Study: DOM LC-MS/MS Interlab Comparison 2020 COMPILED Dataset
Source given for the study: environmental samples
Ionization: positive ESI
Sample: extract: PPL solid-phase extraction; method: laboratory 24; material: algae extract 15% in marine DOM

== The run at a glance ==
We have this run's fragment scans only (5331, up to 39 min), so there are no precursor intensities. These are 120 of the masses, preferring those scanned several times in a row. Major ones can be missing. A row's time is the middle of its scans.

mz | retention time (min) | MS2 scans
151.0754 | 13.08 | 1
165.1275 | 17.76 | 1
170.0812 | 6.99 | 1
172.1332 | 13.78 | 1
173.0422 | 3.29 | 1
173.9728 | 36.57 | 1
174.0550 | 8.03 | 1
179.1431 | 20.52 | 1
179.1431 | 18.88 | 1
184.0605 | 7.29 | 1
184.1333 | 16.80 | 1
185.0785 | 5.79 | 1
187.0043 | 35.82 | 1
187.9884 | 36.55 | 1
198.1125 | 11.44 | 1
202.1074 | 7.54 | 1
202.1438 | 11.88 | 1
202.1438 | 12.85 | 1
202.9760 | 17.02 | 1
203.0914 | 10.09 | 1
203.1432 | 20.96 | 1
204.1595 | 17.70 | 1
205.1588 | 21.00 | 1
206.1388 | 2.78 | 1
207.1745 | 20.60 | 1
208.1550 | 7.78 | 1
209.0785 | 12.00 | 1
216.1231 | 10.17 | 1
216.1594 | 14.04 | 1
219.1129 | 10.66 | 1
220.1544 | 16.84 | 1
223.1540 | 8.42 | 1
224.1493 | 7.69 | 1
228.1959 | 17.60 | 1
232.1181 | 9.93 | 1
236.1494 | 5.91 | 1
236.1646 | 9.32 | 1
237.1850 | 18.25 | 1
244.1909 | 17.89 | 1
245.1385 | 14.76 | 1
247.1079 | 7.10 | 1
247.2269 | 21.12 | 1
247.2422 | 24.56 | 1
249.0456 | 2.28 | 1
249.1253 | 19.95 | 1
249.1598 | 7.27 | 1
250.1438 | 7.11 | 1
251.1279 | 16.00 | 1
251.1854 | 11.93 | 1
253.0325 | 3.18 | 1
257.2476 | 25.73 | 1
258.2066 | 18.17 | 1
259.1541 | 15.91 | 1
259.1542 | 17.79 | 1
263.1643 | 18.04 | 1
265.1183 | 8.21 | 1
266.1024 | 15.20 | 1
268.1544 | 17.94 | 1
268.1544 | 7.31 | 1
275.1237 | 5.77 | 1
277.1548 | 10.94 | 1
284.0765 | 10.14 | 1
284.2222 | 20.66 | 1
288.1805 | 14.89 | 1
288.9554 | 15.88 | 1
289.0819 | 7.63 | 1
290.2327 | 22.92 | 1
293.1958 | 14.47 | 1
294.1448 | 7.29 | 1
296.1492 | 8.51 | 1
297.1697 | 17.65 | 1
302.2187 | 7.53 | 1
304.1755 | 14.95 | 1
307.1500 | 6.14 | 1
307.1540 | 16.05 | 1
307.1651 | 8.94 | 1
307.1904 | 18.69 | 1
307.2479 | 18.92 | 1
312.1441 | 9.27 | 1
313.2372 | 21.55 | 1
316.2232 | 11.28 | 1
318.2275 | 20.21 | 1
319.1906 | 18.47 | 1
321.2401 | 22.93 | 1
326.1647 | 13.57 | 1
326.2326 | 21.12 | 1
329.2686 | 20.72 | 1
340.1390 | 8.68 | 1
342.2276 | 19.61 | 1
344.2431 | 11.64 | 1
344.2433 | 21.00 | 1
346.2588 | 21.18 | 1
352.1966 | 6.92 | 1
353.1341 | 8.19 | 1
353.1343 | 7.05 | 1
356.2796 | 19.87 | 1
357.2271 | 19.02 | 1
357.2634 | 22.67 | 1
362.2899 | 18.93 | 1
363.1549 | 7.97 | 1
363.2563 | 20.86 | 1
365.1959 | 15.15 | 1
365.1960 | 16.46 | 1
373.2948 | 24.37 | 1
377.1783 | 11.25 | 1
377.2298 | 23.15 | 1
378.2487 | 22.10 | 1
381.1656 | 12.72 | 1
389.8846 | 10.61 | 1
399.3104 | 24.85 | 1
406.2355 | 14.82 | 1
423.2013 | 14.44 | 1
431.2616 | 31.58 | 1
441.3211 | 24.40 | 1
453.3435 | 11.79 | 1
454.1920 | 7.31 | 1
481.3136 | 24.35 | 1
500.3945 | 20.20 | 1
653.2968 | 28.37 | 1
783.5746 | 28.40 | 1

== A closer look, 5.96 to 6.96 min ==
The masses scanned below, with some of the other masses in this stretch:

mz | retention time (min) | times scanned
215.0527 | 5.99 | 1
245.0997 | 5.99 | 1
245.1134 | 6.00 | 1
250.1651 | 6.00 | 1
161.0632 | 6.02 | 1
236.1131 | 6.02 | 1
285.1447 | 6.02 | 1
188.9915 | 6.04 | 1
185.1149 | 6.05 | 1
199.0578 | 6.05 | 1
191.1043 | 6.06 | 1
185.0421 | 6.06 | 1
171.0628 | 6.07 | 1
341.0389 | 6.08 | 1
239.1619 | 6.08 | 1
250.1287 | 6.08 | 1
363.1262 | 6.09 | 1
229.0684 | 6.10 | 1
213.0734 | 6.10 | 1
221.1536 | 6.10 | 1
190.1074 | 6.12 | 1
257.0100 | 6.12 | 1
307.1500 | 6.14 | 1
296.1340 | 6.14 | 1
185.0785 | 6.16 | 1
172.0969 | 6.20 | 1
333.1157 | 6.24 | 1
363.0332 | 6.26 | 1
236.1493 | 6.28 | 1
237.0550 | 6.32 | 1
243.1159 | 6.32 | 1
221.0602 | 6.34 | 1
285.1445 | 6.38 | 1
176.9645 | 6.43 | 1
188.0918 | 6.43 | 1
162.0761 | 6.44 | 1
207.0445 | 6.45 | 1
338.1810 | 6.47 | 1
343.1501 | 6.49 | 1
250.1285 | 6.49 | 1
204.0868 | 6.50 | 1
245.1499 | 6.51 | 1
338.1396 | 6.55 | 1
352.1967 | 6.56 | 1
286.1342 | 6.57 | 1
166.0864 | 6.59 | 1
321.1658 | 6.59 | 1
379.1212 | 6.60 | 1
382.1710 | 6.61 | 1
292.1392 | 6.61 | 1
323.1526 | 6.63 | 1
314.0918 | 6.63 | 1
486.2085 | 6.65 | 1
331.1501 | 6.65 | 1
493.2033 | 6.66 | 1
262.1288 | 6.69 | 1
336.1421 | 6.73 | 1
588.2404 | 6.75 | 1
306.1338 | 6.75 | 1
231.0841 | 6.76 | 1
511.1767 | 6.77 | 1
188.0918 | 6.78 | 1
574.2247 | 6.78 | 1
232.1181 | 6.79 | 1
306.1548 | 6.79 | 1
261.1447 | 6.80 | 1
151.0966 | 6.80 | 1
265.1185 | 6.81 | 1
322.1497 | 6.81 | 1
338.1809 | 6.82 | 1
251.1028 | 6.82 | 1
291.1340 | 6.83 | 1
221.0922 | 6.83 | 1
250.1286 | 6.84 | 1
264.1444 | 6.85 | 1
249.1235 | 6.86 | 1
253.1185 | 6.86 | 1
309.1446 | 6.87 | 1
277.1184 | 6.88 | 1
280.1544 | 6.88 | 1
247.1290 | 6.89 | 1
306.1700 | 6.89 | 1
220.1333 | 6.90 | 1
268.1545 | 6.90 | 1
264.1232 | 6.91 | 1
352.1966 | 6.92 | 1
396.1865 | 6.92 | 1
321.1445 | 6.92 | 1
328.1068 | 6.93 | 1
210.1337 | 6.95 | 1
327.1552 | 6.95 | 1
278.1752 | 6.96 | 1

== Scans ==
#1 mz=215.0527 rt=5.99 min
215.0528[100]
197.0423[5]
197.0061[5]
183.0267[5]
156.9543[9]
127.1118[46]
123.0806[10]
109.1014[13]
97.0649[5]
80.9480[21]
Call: Mass differences fit H2O to 197.0423, CH4O to 183.0267. Assigned ions: 197.0423 C7H10NaO5+, 183.0267 C6H8NaO5+, 97.0649 C6H9O+. Ion formula probably C7H12NaO6+.

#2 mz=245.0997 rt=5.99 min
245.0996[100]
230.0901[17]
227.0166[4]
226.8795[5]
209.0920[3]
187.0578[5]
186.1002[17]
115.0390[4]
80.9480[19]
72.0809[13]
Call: By mass alone: 72.0809 C4H10N+.

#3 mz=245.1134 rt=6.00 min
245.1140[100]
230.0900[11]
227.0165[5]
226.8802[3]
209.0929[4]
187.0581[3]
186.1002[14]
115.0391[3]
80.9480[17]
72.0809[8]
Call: Mass differences fit 2 H2O to 209.0929. Ion formula C10H17N2O5+; adduct and structure open. Confidence 0.99.

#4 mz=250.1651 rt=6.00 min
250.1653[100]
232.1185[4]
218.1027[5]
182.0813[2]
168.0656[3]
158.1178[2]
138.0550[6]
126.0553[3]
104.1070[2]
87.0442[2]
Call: Mass differences fit C6H10O4 to 104.1070. Ion formula probably C11H24NO5+. This spectrum alone may not be enough to confirm it.

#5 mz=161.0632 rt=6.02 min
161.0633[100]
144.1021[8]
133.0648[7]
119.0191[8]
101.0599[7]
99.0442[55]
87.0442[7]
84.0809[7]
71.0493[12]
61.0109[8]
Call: By mass alone: 101.0599 C5H9O2+, 99.0442 C5H7O2+, 87.0442 C4H7O2+, 84.0809 C5H10N+, 71.0493 C4H7O+.

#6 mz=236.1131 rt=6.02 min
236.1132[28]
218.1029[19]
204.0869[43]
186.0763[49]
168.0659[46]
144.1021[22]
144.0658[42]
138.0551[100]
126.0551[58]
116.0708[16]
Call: Mass differences fit H2O to 218.1029, CH4O to 204.0869. Fragment formulas: 186.0763 C8H12NO4+, 168.0659 C8H10NO3+, 138.0551 C7H8NO2+, 126.0551 C6H8NO2+. C9H18NO6+; most likely C9H17NO6 as [M+H]+. No structure assigned. Confidence 0.96. Class: Organooxygen compounds.
Ranked candidates for C9H17NO6 [M+H]+: COC1C(O)C(CO)OC(O)C1NC(C)=O 13% | Methyl 2-acetamido-2-deoxy-glucopyranoside, COC1OC(CO)C(O)C(O)C1NC(C)=O 10% | other 77%

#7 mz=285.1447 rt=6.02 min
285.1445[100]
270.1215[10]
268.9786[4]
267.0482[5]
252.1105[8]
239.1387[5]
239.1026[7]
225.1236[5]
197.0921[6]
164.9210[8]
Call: Mass differences fit CH2O2 to 239.1387, C2H6O to 239.1026, C2H4O2 to 225.1236. Fragment formulas: 239.1387 C12H19N2O3+, 239.1026 C11H15N2O4+, 225.1236 C11H17N2O3+, 197.0921 C9H13N2O3+. Tentatively Palythene, CC=CNC1=C(OC)C(=NCC(=O)O)CC(O)(CO)C1 (C13H20N2O5, [M+H]+). Confidence 0.55.
Ranked candidates for C13H20N2O5 [M+H]+: Palythene, CC=CNC1=C(OC)C(=NCC(=O)O)CC(O)(CO)C1 55% | other 45%

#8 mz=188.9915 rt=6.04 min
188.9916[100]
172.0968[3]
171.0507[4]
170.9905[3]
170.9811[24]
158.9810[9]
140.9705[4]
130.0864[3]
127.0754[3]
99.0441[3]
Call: Mass differences fit H2O to 170.9811, CH2O to 158.9810.

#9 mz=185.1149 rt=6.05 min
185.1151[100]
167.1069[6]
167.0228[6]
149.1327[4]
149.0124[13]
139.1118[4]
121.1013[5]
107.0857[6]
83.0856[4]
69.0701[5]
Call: Ion formula probably C8H18NaO3+. This scan alone may not settle the call.

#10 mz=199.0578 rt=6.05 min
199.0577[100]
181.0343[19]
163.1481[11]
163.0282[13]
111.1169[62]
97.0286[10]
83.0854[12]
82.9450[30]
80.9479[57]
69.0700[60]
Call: Fragments: 97.0286 C5H5O2+, 69.0700 C5H9+. Ion formula probably C7H12NaO5+.

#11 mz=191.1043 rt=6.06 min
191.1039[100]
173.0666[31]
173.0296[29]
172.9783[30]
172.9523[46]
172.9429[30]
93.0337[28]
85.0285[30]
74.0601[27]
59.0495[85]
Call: Assigned ions: 93.0337 C6H5O+, 85.0285 C4H5O2+, 59.0495 C3H7O+. Ion formula probably C10H16NaO2+.

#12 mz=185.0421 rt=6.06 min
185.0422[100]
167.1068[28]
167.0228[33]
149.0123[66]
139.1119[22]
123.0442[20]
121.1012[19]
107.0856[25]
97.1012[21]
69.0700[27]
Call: Ion formula C6H10NaO5+; adduct and structure open.

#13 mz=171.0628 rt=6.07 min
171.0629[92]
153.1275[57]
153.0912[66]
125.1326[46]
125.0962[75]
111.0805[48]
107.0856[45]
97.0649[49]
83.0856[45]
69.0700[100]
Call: Fragment formulas: 97.0649 C6H9O+, 69.0700 C5H9+. C6H12NaO4+; most likely C6H12O4 as [M+Na]+. No structure assigned.

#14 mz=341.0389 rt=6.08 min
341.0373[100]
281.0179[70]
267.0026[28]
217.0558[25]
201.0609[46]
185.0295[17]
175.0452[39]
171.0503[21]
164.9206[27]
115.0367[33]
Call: Mass differences fit C2H4O2 to 281.0179.

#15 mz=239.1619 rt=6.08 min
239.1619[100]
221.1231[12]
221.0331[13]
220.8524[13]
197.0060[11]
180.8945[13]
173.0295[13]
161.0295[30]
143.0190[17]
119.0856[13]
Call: Ion formula probably C12H24NaO3+. Another ion of the same compound would help confirm this.

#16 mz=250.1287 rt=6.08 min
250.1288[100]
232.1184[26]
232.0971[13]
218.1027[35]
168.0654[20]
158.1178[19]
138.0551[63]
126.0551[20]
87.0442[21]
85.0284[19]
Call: Mass differences fit H2O to 232.1184, CH4O to 218.1027. Assigned product ions: 218.1027 C9H16NO5+, 138.0551 C7H8NO2+. C10H20NO6+; most likely C10H19NO6 as [M+H]+. No structure assigned. Confidence 0.89.

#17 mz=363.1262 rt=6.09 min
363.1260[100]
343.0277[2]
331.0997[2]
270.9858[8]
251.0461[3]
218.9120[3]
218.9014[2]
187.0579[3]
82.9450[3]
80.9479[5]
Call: Mass differences fit CH4O to 331.0997. Ion formula probably C13H24NaO10+. This scan alone may not settle the call.

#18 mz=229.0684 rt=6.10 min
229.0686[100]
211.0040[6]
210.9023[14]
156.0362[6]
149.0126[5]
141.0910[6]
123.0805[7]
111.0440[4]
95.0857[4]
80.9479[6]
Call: Ion formula probably C8H14NaO6+. This scan alone may not settle the call.

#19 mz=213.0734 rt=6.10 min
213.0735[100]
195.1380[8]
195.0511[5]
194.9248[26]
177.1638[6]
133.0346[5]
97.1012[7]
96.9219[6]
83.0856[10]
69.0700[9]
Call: Ion formula probably C8H14NaO5+. This scan alone may not settle the call.

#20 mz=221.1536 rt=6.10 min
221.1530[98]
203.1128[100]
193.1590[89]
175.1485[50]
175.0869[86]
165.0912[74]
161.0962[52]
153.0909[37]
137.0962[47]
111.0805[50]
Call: Mass differences fit CO to 193.1590, CH2O2 to 175.1485, C4H8 to 165.0912, C5H8 to 153.0909. Peaks explained: 193.1590 C13H21O+, 165.0912 C10H13O2+, 161.0962 C11H13O+. Ion formula C14H21O2+; adduct and structure open. Confidence 1.00.

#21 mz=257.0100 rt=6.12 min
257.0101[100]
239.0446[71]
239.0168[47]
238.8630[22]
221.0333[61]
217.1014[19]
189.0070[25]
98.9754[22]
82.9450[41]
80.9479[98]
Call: Mass differences fit HCl to 221.0333.

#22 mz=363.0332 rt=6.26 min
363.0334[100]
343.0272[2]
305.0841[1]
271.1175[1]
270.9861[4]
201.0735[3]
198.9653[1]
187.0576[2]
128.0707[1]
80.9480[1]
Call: Mass differences fit HF to 343.0272. By mass alone: 128.0707 C6H10NO2+.

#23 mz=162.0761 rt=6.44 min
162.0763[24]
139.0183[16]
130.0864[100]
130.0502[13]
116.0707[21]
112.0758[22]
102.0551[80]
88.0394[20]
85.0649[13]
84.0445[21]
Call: Mass differences fit CH4O to 130.0502, CH2O2 to 116.0707, C2H4O2 to 102.0551. Peaks explained: 116.0707 C5H10NO2+, 102.0551 C4H8NO2+, 84.0445 C4H6NO+. C6H12NO4+; most likely C6H11NO4 as [M+H]+. No structure assigned. Confidence 0.94.

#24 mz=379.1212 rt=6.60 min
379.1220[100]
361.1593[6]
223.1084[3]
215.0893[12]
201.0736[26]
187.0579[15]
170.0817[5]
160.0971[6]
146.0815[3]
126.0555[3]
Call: By mass alone: 170.0817 C8H12NO3+, 160.0971 C7H14NO3+, 146.0815 C6H12NO3+, 126.0555 C6H8NO2+.

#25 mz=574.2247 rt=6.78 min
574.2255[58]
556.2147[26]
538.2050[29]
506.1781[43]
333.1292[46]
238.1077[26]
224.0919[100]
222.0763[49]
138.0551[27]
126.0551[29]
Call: Mass differences fit H2O to 556.2147, 2 H2O to 538.2050. By mass alone: 138.0551 C7H8NO2+, 126.0551 C6H8NO2+. Tentative formulas, best first: C24H36N3O13+, score 0.47.

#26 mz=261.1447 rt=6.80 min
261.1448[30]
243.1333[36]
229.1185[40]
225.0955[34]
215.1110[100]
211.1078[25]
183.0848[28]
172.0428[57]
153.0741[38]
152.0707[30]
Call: Mass differences fit H2O to 243.1333, CH4O to 229.1185. Ion formula C11H21N2O5+; adduct and structure open. Another ion of the same compound would help confirm this.

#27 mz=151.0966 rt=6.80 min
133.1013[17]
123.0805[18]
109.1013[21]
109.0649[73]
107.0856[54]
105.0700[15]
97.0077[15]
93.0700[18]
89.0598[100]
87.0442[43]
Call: Fragments: 89.0598 C4H9O2+, 87.0442 C4H7O2+. C6H15O4+; most likely C6H14O4 as [M+H]+. No structure assigned.

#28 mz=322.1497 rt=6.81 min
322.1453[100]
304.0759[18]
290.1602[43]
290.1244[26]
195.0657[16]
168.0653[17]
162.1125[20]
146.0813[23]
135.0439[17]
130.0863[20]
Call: Mass differences fit CH4O to 290.1244. Peaks explained: 290.1244 C12H20NO7+, 162.1125 C7H16NO3+, 146.0813 C6H12NO3+, 130.0863 C6H12NO2+. C13H24NO8+; most likely C13H23NO8 as [M+H]+. No structure assigned. Confidence 0.85.

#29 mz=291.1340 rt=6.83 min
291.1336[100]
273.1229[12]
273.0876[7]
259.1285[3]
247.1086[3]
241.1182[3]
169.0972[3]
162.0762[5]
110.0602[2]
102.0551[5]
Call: Mass differences fit H2O to 273.1229. Assigned product ions: 273.1229 C15H17N2O3+, 247.1086 C13H15N2O3+, 241.1182 C11H17N2O4+, 169.0972 C8H13N2O2+, 162.0762 C6H12NO4+, 102.0551 C4H8NO2+. C15H19N2O4+; most likely C15H18N2O4 as [M+H]+. No structure assigned. Confidence 0.71.
Ranked candidates for C15H18N2O4 [M+H]+: Cn1c(CCCO)c(CO)c2c1C(=O)C=C(N1CC1)C2=O 19% | Cc1[nH]c(C(=O)O)c(C)c1Cc1c(C)[nH]c(C(=O)O)c1C 11% | O=C(O)CCCNC(Cc1c[nH]c2ccccc12)C(=O)O 3% | other 67%

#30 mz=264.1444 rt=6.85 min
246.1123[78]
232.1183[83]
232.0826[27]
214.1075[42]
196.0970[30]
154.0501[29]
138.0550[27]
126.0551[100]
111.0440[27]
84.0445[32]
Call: Mass differences fit CH4O to 232.1183. Assigned product ions: 232.1183 C10H18NO5+, 214.1075 C10H16NO4+, 126.0551 C6H8NO2+. C11H22NO6+; most likely C11H21NO6 as [M+H]+. No structure assigned. Confidence 0.83.

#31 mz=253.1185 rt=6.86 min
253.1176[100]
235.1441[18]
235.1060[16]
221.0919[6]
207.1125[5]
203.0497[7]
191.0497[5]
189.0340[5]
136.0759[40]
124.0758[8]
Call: Mass differences fit CH4O to 221.0919, CH2O2 to 207.1125, C5H7NO3 to 124.0758. Fragments: 221.0919 C11H13N2O3+, 207.1125 C11H15N2O2+, 136.0759 C8H10NO+, 124.0758 C7H10NO+. C12H17N2O4+; most likely C12H16N2O4 as [M+H]+. No structure assigned. Confidence 0.89.

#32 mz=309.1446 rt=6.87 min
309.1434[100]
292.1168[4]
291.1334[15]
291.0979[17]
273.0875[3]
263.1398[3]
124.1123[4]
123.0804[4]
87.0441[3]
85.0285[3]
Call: Mass differences fit H2O to 291.1334, CH2O2 to 263.1398. Fragment formulas: 291.1334 C15H19N2O4+, 124.1123 C8H14N+, 123.0804 C8H11O+. Ion formula C15H21N2O5+; adduct and structure open. Confidence 1.00.

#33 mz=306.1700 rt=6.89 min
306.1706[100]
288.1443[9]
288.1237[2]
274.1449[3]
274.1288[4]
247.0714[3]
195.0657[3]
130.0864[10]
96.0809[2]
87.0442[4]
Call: Mass differences fit CH4O to 274.1449. Fragment formulas: 274.1449 C16H20NO3+, 195.0657 C10H11O4+, 130.0864 C6H12NO2+, 87.0442 C4H7O2+. Ion formula probably C17H24NO4+. Confidence 0.89.

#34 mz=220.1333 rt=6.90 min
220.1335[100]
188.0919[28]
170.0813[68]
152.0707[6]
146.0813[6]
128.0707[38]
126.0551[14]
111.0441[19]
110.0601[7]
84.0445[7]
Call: C13H18NO2+; most likely C13H17NO2 as [M+H]+. No structure assigned.

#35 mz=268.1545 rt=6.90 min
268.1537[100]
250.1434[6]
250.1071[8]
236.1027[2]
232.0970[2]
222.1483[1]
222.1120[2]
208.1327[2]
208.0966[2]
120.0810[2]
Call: Mass differences fit H2O to 250.1434, CH2O2 to 222.1483, C2H6O to 222.1120, C2H4O2 to 208.1327. Peaks explained: 250.1434 C14H20NO3+, 222.1483 C13H20NO2+, 222.1120 C12H16NO3+, 208.1327 C12H18NO2+, 208.0966 C11H14NO3+, 120.0810 C8H10N+. Ion formula probably C14H22NO4+. Confidence 0.80.

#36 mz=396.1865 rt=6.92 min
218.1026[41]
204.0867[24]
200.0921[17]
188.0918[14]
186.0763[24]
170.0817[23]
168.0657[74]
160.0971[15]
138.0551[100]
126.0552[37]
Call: Assigned ions: 218.1026 C9H16NO5+, 168.0657 C8H10NO3+, 138.0551 C7H8NO2+, 126.0552 C6H8NO2+. [M+H]+ of C16H29NO10; a weak lead is COC1OC(C)C(OC2OC(CO)C(O)C(OC)C2NC(C)=O)C(O)C1O or something close to it. Confidence 0.50.

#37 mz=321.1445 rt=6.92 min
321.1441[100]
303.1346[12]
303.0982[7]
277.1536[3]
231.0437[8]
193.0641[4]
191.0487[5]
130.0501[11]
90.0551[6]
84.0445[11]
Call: Mass differences fit H2O to 303.1346. Fragment formulas: 303.1346 C16H19N2O4+, 130.0501 C5H8NO3+, 84.0445 C4H6NO+. Ion formula probably C16H21N2O5+. Confidence 0.84.

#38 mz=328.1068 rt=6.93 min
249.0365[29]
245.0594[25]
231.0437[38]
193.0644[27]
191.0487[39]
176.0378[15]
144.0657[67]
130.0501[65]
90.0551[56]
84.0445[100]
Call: By mass alone: 144.0657 C6H10NO3+, 130.0501 C5H8NO3+, 90.0551 C3H8NO2+, 84.0445 C4H6NO+.

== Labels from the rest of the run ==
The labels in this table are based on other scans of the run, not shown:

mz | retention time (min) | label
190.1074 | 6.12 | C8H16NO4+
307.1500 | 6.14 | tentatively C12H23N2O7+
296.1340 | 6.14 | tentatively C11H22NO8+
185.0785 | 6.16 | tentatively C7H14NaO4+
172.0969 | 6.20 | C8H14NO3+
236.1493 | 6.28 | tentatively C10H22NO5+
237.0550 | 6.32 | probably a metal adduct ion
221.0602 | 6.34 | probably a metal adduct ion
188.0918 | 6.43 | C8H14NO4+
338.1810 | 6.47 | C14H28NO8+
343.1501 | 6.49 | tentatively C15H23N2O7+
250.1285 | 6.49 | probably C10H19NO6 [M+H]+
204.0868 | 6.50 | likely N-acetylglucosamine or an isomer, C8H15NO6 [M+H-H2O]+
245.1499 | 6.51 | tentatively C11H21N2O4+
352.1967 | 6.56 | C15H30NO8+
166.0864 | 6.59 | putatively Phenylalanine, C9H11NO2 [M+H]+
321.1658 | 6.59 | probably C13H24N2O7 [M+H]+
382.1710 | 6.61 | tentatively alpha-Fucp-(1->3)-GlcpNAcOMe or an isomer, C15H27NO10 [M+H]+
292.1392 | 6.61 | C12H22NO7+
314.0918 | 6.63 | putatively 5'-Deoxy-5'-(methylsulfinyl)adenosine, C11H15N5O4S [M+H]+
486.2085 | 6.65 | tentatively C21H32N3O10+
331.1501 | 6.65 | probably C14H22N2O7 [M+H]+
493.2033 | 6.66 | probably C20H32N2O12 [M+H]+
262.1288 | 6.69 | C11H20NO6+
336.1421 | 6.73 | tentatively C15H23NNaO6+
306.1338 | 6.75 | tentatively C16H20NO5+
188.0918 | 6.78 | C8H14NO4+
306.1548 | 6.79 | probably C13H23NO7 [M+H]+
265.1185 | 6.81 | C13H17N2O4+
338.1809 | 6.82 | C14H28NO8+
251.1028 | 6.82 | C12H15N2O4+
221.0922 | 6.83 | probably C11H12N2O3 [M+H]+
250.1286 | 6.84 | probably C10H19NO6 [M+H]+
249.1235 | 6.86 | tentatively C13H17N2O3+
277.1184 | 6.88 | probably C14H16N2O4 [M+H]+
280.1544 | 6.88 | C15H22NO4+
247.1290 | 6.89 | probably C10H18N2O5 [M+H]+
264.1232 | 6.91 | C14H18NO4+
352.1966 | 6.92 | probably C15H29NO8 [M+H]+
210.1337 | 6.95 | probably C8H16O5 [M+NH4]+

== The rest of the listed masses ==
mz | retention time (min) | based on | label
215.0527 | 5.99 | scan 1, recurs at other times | tentatively C7H12NaO6+ (perhaps background, or a peak's tail)
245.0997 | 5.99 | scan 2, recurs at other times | unassigned (perhaps background, or a peak's tail)
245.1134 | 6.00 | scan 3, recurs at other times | C10H17N2O5+ (perhaps background, or a peak's tail)
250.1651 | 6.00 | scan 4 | tentatively C11H24NO5+
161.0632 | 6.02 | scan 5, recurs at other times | unassigned (perhaps background, or a peak's tail)
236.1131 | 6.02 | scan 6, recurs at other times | probably C9H17NO6 [M+H]+ (perhaps background, or a peak's tail)
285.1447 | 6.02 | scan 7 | tentatively Palythene, C13H20N2O5 [M+H]+
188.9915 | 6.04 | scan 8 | unassigned
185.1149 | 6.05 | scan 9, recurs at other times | tentatively C8H18NaO3+ (perhaps background, or a peak's tail)
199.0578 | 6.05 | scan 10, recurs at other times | tentatively C7H12NaO5+ (perhaps background, or a peak's tail)
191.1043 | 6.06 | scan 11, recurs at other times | tentatively C10H16NaO2+ (perhaps background, or a peak's tail)
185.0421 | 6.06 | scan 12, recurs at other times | probably C6H10NaO5+ (perhaps background, or a peak's tail)
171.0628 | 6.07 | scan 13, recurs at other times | probably C6H12O4 [M+Na]+ (perhaps background, or a peak's tail)
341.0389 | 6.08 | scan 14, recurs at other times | unassigned (perhaps background, or a peak's tail)
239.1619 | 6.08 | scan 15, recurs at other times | tentatively C12H24NaO3+ (perhaps background, or a peak's tail)
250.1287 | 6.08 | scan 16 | probably C10H19NO6 [M+H]+
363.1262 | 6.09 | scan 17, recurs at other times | tentatively C13H24NaO10+ (perhaps background, or a peak's tail)
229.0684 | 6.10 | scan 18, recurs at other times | tentatively C8H14NaO6+ (perhaps background, or a peak's tail)
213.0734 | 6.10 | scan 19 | tentatively C8H14NaO5+
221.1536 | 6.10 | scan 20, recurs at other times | C14H21O2+ (perhaps background, or a peak's tail)
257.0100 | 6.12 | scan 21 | unassigned
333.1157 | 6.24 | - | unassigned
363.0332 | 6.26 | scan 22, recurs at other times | unassigned (perhaps background, or a peak's tail)
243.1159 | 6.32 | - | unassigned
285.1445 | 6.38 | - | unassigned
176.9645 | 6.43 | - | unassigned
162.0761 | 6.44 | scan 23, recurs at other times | probably C6H11NO4 [M+H]+ (perhaps background, or a peak's tail)
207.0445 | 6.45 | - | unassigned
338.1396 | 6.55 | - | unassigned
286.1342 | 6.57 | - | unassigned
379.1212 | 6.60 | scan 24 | unassigned
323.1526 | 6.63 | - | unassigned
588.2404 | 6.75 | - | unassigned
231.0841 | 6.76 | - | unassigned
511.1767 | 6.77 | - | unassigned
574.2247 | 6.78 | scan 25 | unassigned
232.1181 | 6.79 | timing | probably [M+H-H2O]+ of the molecule that gives 250.1286 (C10H19NO6)
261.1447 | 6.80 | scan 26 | probably C11H21N2O5+
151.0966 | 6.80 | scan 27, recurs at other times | probably C6H14O4 [M+H]+ (perhaps background, or a peak's tail)
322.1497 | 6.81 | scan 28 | probably C13H23NO8 [M+H]+
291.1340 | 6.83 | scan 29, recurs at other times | probably C15H18N2O4 [M+H]+ (perhaps background, or a peak's tail)
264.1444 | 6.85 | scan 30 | probably C11H21NO6 [M+H]+
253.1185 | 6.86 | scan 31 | probably C12H16N2O4 [M+H]+
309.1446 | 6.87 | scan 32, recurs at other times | C15H21N2O5+ (perhaps background, or a peak's tail)
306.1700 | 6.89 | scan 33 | tentatively C17H24NO4+
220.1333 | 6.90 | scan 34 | probably C13H17NO2 [M+H]+
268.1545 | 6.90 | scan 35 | tentatively C14H22NO4+
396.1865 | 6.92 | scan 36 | tentatively COC1OC(C)C(OC2OC(CO)C(O)C(OC)C2NC(C)=O)C(O)C1O or an isomer, C16H29NO10 [M+H]+
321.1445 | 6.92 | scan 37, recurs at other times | tentatively C16H21N2O5+ (perhaps background, or a peak's tail)
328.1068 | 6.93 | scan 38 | unassigned
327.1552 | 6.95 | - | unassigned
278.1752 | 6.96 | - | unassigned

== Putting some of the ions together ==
- At 6.84 min, 2 masses probably come from one molecule, C10H19NO6: 250.1286 [M+H]+ and 232.1181 [M+H-H2O]+.